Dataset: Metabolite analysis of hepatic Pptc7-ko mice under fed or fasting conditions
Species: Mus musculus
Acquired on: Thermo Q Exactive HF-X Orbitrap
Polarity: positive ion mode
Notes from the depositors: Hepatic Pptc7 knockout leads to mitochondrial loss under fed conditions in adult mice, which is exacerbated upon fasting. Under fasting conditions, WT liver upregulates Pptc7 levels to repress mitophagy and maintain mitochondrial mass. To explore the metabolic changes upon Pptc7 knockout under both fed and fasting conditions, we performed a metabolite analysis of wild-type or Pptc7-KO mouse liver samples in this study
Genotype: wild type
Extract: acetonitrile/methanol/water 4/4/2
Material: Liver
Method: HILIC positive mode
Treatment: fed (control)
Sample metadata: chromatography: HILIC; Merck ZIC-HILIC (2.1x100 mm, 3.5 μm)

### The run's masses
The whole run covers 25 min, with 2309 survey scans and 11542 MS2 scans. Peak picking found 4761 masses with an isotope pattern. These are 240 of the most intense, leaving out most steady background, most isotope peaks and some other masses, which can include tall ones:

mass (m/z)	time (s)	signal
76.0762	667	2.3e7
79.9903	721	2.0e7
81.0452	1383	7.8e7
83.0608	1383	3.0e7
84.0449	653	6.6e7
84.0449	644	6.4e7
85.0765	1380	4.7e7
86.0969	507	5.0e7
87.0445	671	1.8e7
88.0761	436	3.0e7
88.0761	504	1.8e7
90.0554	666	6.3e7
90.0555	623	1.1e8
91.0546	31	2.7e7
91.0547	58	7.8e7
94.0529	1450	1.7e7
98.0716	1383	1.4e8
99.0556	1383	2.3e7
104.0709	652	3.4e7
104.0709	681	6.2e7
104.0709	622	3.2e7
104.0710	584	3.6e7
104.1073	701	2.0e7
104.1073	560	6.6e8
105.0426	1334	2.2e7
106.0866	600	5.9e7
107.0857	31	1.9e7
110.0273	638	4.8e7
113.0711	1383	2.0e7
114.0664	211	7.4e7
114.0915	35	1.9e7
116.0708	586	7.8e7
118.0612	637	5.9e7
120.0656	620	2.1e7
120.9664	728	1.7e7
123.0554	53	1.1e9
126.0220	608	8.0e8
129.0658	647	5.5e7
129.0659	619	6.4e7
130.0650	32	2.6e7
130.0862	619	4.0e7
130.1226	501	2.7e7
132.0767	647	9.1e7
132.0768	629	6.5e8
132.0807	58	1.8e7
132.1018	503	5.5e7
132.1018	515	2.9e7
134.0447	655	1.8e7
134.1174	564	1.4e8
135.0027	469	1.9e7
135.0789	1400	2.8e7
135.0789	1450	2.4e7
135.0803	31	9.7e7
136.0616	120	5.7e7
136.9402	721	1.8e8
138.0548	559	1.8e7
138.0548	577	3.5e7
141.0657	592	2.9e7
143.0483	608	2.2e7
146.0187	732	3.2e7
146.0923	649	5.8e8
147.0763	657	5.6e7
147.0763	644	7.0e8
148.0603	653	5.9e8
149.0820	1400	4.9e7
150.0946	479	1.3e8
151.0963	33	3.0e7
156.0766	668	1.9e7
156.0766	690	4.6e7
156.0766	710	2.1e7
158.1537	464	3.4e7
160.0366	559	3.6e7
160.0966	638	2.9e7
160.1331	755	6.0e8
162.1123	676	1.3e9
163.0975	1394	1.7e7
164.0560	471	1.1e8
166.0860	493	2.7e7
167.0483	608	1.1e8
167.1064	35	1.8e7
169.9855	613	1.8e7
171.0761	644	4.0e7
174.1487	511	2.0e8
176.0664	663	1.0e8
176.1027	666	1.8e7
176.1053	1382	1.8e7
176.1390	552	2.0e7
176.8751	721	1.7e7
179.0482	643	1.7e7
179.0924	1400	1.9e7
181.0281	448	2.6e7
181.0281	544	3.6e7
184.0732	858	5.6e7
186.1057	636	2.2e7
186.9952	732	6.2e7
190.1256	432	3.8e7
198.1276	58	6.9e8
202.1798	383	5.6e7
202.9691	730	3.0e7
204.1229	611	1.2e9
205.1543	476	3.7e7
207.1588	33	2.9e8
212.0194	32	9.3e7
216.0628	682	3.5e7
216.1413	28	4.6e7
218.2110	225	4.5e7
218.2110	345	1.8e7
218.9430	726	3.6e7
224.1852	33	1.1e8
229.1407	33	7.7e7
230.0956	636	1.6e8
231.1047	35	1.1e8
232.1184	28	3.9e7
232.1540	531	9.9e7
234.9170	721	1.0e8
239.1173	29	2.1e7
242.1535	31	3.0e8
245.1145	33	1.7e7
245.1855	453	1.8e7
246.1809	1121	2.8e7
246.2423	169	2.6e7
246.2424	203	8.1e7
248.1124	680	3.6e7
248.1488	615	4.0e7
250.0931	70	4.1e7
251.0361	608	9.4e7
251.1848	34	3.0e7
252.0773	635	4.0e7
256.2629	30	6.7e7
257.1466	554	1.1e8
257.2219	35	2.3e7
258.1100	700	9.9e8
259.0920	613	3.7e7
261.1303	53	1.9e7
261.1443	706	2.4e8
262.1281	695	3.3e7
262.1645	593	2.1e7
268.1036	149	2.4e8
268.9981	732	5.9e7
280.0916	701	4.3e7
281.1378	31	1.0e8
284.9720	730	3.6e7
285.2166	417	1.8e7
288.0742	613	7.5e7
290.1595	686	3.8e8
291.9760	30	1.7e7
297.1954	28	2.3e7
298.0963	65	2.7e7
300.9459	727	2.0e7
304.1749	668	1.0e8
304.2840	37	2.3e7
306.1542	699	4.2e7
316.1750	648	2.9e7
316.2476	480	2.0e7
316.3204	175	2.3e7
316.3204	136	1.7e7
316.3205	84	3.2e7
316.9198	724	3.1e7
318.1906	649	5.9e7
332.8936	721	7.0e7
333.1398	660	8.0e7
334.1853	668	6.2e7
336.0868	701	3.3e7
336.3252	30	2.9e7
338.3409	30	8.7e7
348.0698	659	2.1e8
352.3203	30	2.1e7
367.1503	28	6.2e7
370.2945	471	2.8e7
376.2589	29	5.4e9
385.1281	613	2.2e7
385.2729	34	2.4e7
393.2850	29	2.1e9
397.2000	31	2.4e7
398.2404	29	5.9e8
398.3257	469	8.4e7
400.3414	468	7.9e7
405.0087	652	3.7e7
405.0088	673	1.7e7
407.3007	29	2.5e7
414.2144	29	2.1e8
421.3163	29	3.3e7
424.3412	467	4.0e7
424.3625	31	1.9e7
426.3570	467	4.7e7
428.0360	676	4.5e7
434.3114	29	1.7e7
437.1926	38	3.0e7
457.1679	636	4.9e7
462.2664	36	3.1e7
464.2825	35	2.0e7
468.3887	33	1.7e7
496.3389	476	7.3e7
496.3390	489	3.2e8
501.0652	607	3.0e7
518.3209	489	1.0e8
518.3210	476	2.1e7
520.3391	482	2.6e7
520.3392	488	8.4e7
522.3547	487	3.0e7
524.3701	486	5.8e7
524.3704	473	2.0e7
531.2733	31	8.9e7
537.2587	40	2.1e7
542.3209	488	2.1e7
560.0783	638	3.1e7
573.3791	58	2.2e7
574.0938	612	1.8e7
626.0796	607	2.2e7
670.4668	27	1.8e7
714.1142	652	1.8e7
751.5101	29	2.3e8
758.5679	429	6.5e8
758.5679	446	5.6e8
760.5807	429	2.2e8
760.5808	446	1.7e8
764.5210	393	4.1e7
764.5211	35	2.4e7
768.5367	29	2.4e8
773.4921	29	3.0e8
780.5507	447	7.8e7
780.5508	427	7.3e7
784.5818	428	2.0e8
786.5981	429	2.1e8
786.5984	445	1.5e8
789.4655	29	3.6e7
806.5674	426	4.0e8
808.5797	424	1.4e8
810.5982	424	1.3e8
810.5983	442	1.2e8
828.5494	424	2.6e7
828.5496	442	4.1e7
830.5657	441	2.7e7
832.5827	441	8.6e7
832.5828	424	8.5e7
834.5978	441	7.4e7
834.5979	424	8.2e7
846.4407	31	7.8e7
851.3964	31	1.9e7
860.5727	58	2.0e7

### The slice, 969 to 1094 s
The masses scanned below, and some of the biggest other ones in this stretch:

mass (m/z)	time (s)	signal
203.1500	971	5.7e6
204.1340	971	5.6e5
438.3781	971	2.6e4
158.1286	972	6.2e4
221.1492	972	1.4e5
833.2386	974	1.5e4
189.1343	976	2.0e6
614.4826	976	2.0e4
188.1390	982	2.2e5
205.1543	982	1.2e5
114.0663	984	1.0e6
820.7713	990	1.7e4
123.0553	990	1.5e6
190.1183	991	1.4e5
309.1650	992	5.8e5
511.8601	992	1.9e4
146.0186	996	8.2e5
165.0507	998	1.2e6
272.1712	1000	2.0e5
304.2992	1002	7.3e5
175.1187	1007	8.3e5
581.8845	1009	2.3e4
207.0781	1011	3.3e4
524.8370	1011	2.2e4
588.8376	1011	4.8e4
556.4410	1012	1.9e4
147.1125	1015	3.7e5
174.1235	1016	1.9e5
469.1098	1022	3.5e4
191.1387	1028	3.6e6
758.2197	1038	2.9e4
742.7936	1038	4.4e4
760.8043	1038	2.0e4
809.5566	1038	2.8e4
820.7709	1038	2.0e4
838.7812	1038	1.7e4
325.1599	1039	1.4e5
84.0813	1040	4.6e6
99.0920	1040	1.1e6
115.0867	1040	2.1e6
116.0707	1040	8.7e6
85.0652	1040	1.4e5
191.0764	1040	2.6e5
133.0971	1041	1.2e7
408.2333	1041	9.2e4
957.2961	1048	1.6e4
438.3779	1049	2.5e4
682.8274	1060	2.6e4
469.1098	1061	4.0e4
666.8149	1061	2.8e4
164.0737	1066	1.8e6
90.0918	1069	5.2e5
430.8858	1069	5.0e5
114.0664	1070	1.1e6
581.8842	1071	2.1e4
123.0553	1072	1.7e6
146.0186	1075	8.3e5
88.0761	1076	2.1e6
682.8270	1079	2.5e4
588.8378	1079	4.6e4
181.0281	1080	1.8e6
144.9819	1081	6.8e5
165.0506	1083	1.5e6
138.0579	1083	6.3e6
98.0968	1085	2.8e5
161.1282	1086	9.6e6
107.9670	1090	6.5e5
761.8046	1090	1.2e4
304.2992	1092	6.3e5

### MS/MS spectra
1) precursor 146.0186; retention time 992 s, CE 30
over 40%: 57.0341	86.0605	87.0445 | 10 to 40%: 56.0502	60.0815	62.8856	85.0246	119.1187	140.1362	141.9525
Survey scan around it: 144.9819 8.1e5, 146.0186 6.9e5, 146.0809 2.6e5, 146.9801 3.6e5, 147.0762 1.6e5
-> Formula: undetermined. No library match.

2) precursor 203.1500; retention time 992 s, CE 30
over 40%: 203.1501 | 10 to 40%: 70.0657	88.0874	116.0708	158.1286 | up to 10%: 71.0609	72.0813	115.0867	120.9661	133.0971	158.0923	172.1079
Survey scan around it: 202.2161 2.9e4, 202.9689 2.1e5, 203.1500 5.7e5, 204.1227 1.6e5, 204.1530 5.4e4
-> Mass differences fit CH5N to 172.1079, CH3NO to 158.1286, C2H7N to 158.0923. [M+H]+ of C8H18N4O2; best candidate, uncertain: Symmetric dimethylarginine, CN=C(NC)NCCCC(N)C(=O)O. (p = 0.53). Likely class: Carboxylic acids and derivatives.
Structure candidates for C8H18N4O2 [M+H]+, most likely first:
- Symmetric dimethylarginine, CN=C(NC)NCCCC(N)C(=O)O (53%)
- N,N-dimethylarginine, [H]N=C(NCCCC(N)C(=O)O)N(C)C (12%)
- none of these (35%)

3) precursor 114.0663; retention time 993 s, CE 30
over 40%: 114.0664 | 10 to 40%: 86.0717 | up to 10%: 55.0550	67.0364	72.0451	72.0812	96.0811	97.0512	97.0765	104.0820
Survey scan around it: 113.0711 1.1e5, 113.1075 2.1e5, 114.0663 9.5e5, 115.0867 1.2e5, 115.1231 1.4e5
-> Mass differences fit CO to 86.0717. Tentatively Creatinine, CN1CC(=O)NC1=N or a related isomer (C4H7N3O, [M+H]+). (p = 0.53). Likely class: Carboxylic acids and derivatives.
Structure candidates, most likely first:
- Creatinine, CN1CC(=O)NC1=N as [M+H]+ (38%)
- Creatine, CN(CC(=O)O)C(=N)N as [M+H-H2O]+ (7%)
- none of these (55%)

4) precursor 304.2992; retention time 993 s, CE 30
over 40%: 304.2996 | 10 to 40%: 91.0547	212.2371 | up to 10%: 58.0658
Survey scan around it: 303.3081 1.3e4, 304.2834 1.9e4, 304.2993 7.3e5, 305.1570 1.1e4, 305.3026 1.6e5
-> Tentatively Benzododecinium, CCCCCCCCCCCC[N+](C)(C)Cc1ccccc1 or a related isomer (C21H38N, [M]+). (p = 0.53) Likely class: Benzene and substituted derivatives.

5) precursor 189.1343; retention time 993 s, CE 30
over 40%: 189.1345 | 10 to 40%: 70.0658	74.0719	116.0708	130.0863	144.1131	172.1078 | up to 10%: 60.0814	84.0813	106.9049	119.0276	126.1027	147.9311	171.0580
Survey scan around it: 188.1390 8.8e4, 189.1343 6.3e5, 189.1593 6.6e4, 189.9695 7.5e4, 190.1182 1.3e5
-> Mass differences fit NH3 to 172.1078, CH3NO to 144.1131. Fragment formulas: 144.1131 C6H14N3O+, 130.0863 C6H12NO2+, 116.0708 C5H10NO2+, 70.0658 C4H8N+. [M+H]+ of C7H16N4O2, probably Targinine, CNC(=N)NCCCC(N)C(=O)O. (p = 0.77). Likely class: Carboxylic acids and derivatives.
Structure candidates for C7H16N4O2 [M+H]+, most likely first:
- Targinine, CNC(=N)NCCCC(N)C(=O)O (77%)
- none of these (23%)

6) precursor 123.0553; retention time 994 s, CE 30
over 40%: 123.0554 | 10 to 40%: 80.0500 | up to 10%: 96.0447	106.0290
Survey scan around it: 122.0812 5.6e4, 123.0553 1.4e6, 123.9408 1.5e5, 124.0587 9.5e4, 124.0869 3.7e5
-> Mass differences fit NH3 to 106.0290, HCN to 96.0447, HNCO to 80.0500. [M+H]+ of C6H6N2O, probably Nicotinamide, NC(=O)c1cccnc1. (p = 0.73). Likely class: Pyridines and derivatives.
Structure candidates for C6H6N2O [M+H]+, most likely first:
- Nicotinamide, NC(=O)c1cccnc1 (73%)
- none of these (27%)

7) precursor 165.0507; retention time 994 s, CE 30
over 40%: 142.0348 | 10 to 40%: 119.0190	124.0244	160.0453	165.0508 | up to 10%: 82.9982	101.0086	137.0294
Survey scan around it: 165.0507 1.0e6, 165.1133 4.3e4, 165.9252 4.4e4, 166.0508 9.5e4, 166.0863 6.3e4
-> Probably not a sample metabolite as such: magnesium adduct ion, MgC6H9N2O2+. (p = 0.94)

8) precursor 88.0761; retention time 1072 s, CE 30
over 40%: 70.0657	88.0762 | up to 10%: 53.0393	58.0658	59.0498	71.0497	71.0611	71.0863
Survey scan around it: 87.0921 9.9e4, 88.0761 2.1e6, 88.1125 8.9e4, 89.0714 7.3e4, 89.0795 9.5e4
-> Mass differences fit NH3 to 71.0497, H2O to 70.0657. Assigned product ions: 70.0657 C4H8N+, 59.0498 C3H7O+. Ion C4H10NO+, likely [M+H]+ of C4H9NO; structure open. (p = 0.87).
Structure candidates for C4H9NO [M+H]+, most likely first:
- 3-aminobut-3-en-2-ol, C=C(N)C(C)O (12%)
- 1-aminobut-3-en-1-ol, C=CCC(N)O (4%)
- 2-methylazetidin-2-ol, CC1(O)CCN1 (4%)
- none of these (80%)

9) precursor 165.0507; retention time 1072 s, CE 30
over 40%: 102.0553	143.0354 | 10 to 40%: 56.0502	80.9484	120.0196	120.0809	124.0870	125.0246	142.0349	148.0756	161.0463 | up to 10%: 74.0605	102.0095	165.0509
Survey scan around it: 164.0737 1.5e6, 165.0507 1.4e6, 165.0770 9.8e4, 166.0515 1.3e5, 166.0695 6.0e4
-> Probably not a sample metabolite as such: magnesium adduct ion, MgC6H9N2O2+. A better scan would help confirm this. (p = 0.92)

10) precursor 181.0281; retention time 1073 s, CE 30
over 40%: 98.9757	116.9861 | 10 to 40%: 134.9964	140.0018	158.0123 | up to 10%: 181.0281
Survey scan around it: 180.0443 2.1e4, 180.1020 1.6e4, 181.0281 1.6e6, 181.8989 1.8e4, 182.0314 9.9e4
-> Probably not a sample metabolite as such: calcium adduct ion, CaC6H9N2O2+. (p = 0.89)

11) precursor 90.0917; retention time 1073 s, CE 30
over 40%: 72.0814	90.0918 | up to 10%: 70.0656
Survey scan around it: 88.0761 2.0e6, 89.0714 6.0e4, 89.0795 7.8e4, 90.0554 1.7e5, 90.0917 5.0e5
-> Mass differences fit H2O to 72.0814. Formula: undetermined. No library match.

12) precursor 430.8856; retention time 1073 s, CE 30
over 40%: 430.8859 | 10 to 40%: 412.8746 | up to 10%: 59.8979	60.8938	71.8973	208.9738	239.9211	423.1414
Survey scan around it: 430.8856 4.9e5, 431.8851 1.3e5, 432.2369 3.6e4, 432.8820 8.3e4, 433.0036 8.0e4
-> Reads as inorganic or metal-containing ion. (p = 0.65)

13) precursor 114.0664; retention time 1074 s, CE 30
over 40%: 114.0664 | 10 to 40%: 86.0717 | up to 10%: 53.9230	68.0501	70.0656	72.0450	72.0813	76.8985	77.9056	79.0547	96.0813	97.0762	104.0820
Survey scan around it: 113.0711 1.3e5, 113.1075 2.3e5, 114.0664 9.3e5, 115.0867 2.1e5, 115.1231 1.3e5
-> Mass differences fit CO to 86.0717. Tentatively Creatinine, CN1CC(=O)NC1=N or a related isomer (C4H7N3O, [M+H]+). (p = 0.53). Likely class: Carboxylic acids and derivatives.
Structure candidates, most likely first:
- Creatinine, CN1CC(=O)NC1=N as [M+H]+ (38%)
- Creatine, CN(CC(=O)O)C(=N)N as [M+H-H2O]+ (7%)
- none of these (55%)

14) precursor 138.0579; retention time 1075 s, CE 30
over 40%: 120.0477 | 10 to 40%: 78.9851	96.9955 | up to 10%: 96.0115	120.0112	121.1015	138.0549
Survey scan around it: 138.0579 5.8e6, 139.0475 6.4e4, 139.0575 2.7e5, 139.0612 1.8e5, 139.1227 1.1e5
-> Mass differences fit H2O to 120.0477, C3H9N to 78.9851. Formula candidates: C4H12NO2S+ 0.80. Top candidate: [M+H]+ of C4H11NO2S. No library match.

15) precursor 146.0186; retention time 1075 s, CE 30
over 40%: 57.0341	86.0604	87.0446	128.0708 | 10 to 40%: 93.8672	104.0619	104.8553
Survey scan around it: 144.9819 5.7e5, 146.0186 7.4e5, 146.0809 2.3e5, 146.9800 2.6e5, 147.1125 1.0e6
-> Formula: undetermined. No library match.

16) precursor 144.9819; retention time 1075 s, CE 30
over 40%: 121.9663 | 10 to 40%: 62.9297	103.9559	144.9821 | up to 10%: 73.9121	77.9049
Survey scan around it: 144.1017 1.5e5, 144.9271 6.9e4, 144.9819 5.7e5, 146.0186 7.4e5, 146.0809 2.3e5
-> Reads as inorganic or metal-containing ion. (p = 0.80)

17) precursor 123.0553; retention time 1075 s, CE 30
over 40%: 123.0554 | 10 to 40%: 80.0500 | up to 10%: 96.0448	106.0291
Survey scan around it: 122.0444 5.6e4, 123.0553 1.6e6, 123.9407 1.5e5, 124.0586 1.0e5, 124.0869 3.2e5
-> Mass differences fit HCN to 96.0448, HNCO to 80.0500. Assigned ions: 106.0291 C6H4NO+, 96.0448 C5H6NO+, 80.0500 C5H6N+. [M+H]+ of C6H6N2O, probably Nicotinamide, NC(=O)c1cccnc1. (p = 0.73). Likely class: Pyridines and derivatives.
Structure candidates for C6H6N2O [M+H]+, most likely first:
- Nicotinamide, NC(=O)c1cccnc1 (73%)
- none of these (27%)

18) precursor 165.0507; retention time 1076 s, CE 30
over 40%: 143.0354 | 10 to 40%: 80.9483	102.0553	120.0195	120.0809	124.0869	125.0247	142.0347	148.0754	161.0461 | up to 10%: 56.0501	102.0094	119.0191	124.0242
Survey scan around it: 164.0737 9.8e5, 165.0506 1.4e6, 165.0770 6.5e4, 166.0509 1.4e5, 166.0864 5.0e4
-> Probably not a sample metabolite as such: magnesium adduct ion, MgC6H9N2O2+. A better scan would help confirm this. (p = 0.92)

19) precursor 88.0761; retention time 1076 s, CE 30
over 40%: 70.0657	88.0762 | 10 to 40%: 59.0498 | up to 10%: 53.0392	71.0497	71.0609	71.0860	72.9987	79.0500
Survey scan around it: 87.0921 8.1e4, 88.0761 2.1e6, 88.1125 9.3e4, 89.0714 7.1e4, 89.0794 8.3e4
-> Mass differences fit NH3 to 71.0497, H2O to 70.0657. Ion C4H10NO+, likely [M+H]+ of C4H9NO; structure open. (p = 0.87).
Structure candidates for C4H9NO [M+H]+, most likely first:
- 3-aminobut-3-en-2-ol, C=C(N)C(C)O (12%)
- 1-aminobut-3-en-1-ol, C=CCC(N)O (4%)
- 2-methylazetidin-2-ol, CC1(O)CCN1 (4%)
- none of these (80%)

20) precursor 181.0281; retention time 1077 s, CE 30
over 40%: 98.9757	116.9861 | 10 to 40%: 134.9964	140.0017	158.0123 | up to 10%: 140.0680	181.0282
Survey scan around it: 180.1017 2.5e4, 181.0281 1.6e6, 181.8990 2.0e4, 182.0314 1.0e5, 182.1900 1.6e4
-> Probably not a sample metabolite as such: calcium adduct ion, CaC6H9N2O2+. (p = 0.89)

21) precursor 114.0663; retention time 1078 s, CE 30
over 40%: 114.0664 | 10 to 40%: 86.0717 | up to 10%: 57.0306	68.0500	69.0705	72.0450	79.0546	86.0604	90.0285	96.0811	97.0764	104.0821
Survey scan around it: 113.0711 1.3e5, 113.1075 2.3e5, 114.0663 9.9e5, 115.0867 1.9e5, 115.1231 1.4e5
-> Mass differences fit CO to 86.0717. Tentatively Creatinine, CN1CC(=O)NC1=N or a related isomer (C4H7N3O, [M+H]+). (p = 0.53). Likely class: Carboxylic acids and derivatives.
Structure candidates, most likely first:
- Creatinine, CN1CC(=O)NC1=N as [M+H]+ (37%)
- Creatine, CN(CC(=O)O)C(=N)N as [M+H-H2O]+ (7%)
- none of these (56%)

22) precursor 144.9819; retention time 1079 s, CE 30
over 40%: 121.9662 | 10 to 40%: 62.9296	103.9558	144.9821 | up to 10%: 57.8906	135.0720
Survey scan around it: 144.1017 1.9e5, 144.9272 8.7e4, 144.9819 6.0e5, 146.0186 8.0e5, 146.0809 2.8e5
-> Reads as inorganic or metal-containing ion. (p = 0.80)

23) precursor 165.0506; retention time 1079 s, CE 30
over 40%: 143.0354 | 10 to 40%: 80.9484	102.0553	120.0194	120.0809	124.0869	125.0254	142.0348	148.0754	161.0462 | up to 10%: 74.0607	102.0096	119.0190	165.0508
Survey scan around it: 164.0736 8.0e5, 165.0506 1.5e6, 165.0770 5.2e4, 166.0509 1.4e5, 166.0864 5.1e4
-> Probably not a sample metabolite as such: magnesium adduct ion, MgC6H9N2O2+. A better scan would help confirm this. (p = 0.92)

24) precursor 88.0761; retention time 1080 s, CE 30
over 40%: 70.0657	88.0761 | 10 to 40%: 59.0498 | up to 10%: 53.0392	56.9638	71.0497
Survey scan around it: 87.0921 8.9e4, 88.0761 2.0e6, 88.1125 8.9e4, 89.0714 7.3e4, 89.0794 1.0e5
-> Mass differences fit NH3 to 71.0497, H2O to 70.0657. Ion C4H10NO+, likely [M+H]+ of C4H9NO; structure open. (p = 0.87).
Structure candidates for C4H9NO [M+H]+, most likely first:
- 3-aminobut-3-en-2-ol, C=C(N)C(C)O (12%)
- 1-aminobut-3-en-1-ol, C=CCC(N)O (4%)
- 2-methylazetidin-2-ol, CC1(O)CCN1 (4%)
- none of these (80%)

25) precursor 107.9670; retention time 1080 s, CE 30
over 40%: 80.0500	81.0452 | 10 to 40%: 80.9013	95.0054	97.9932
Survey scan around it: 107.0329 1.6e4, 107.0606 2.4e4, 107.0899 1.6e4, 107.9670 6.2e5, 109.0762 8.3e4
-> Formula: undetermined. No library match.

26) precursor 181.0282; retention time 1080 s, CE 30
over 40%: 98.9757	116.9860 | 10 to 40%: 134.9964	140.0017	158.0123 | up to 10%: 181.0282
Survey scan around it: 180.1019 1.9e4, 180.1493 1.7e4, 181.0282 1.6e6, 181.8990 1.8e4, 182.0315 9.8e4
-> Probably not a sample metabolite as such: calcium adduct ion, CaC6H9N2O2+. (p = 0.89)

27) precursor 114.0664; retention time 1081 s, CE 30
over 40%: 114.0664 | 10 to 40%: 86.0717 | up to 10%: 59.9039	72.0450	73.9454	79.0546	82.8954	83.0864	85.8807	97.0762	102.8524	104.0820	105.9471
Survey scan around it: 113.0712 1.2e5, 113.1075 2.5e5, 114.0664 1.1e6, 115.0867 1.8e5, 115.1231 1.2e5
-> Mass differences fit CO to 86.0717. Tentatively Creatinine, CN1CC(=O)NC1=N or a related isomer (C4H7N3O, [M+H]+). (p = 0.52). Likely class: Carboxylic acids and derivatives.
Structure candidates, most likely first:
- Creatinine, CN1CC(=O)NC1=N as [M+H]+ (37%)
- Creatine, CN(CC(=O)O)C(=N)N as [M+H-H2O]+ (7%)
- none of these (56%)

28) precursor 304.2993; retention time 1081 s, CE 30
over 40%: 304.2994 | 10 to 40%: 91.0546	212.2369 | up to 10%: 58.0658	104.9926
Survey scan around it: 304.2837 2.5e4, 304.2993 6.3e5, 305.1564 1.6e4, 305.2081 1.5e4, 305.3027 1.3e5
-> Peaks explained: 212.2369 C14H30N+, 91.0546 C7H7+, 58.0658 C3H8N+. Tentatively Benzododecinium, CCCCCCCCCCCC[N+](C)(C)Cc1ccccc1 or a related isomer (C21H38N, [M]+). (p = 0.53) Likely class: Benzene and substituted derivatives.

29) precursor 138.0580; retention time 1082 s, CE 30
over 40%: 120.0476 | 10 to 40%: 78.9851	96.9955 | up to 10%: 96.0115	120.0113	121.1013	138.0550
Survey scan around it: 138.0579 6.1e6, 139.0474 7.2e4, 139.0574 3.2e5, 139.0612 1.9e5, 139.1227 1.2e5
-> Mass differences fit H2O to 120.0476, C3H9N to 78.9851. Formula: undetermined. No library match.

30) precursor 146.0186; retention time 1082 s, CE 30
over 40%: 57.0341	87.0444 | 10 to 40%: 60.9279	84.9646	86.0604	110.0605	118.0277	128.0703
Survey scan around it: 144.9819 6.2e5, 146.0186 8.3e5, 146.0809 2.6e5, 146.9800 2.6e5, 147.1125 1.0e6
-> Formula: undetermined. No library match.

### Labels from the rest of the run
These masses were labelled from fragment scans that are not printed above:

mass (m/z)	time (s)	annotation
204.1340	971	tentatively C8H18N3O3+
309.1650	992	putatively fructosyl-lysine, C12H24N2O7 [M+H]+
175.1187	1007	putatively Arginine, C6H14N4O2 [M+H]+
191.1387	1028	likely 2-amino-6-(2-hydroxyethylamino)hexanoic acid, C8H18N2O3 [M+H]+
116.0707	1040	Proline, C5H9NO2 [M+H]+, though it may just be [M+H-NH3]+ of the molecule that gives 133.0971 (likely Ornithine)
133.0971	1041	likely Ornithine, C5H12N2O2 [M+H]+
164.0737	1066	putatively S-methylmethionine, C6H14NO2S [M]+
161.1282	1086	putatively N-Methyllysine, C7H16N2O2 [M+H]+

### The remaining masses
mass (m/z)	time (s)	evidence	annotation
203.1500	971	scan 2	tentatively Symmetric dimethylarginine, C8H18N4O2 [M+H]+
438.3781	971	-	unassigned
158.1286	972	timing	probably an in-source fragment of the molecule that gives 203.1500 (tentatively Symmetric dimethylarginine)
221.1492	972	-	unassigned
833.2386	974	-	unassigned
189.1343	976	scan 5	likely Targinine, C7H16N4O2 [M+H]+
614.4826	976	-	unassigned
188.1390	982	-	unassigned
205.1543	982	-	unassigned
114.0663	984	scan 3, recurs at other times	tentatively Creatinine or an isomer, C4H7N3O [M+H]+ (perhaps background, or a peak's tail)
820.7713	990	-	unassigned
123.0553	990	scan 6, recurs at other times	likely Nicotinamide, C6H6N2O [M+H]+ (perhaps background, or a peak's tail)
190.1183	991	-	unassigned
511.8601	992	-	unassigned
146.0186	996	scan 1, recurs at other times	unassigned (perhaps background, or a peak's tail)
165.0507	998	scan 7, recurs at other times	probably a magnesium adduct ion (perhaps background, or a peak's tail)
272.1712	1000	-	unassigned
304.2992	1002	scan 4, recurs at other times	tentatively Benzododecinium or an isomer, C21H38N [M]+, usually a lab contaminant (perhaps background, or a peak's tail)
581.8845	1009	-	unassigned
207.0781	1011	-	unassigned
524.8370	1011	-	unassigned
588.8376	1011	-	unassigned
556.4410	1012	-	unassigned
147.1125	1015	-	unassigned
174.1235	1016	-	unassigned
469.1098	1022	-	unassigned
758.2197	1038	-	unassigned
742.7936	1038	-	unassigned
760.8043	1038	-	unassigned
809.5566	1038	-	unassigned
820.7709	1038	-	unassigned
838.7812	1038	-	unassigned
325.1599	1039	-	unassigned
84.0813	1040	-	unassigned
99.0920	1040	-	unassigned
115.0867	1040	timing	probably [M+H-H2O]+ of the molecule that gives 133.0971 (likely Ornithine)
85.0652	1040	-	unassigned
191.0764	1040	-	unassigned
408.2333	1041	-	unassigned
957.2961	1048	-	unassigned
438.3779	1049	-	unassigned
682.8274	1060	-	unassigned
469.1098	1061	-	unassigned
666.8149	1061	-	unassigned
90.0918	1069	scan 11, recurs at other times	unassigned (perhaps background, or a peak's tail)
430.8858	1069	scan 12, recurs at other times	probably an inorganic or metal-containing ion (perhaps background, or a peak's tail)
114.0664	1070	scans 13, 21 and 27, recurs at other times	tentatively Creatinine or an isomer, C4H7N3O [M+H]+ (perhaps background, or a peak's tail)
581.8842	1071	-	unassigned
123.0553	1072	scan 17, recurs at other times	likely Nicotinamide, C6H6N2O [M+H]+ (perhaps background, or a peak's tail)
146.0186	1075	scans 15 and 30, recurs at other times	unassigned (perhaps background, or a peak's tail)
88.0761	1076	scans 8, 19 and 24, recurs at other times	probably C4H9NO [M+H]+ (perhaps background, or a peak's tail)
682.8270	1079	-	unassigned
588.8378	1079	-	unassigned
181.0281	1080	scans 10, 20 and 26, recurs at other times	probably a calcium adduct ion (perhaps background, or a peak's tail)
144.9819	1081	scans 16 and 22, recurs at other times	probably an inorganic or metal-containing ion (perhaps background, or a peak's tail)
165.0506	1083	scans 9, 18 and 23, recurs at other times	probably a magnesium adduct ion (perhaps background, or a peak's tail)
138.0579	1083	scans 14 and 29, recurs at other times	unassigned (perhaps background, or a peak's tail)
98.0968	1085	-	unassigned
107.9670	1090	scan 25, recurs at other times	unassigned (perhaps background, or a peak's tail)
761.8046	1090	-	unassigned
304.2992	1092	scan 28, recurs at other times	tentatively Benzododecinium or an isomer, C21H38N [M]+, usually a lab contaminant (perhaps background, or a peak's tail)

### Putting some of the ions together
- At 971 s, 2 masses probably come from one molecule, tentatively Symmetric dimethylarginine (C8H18N4O2): 203.1500 [M+H]+ and 158.1286 fragment.
- At 1041 s, 2 masses probably come from one molecule, likely Ornithine (C5H12N2O2): 133.0971 [M+H]+ and 115.0867 [M+H-H2O]+.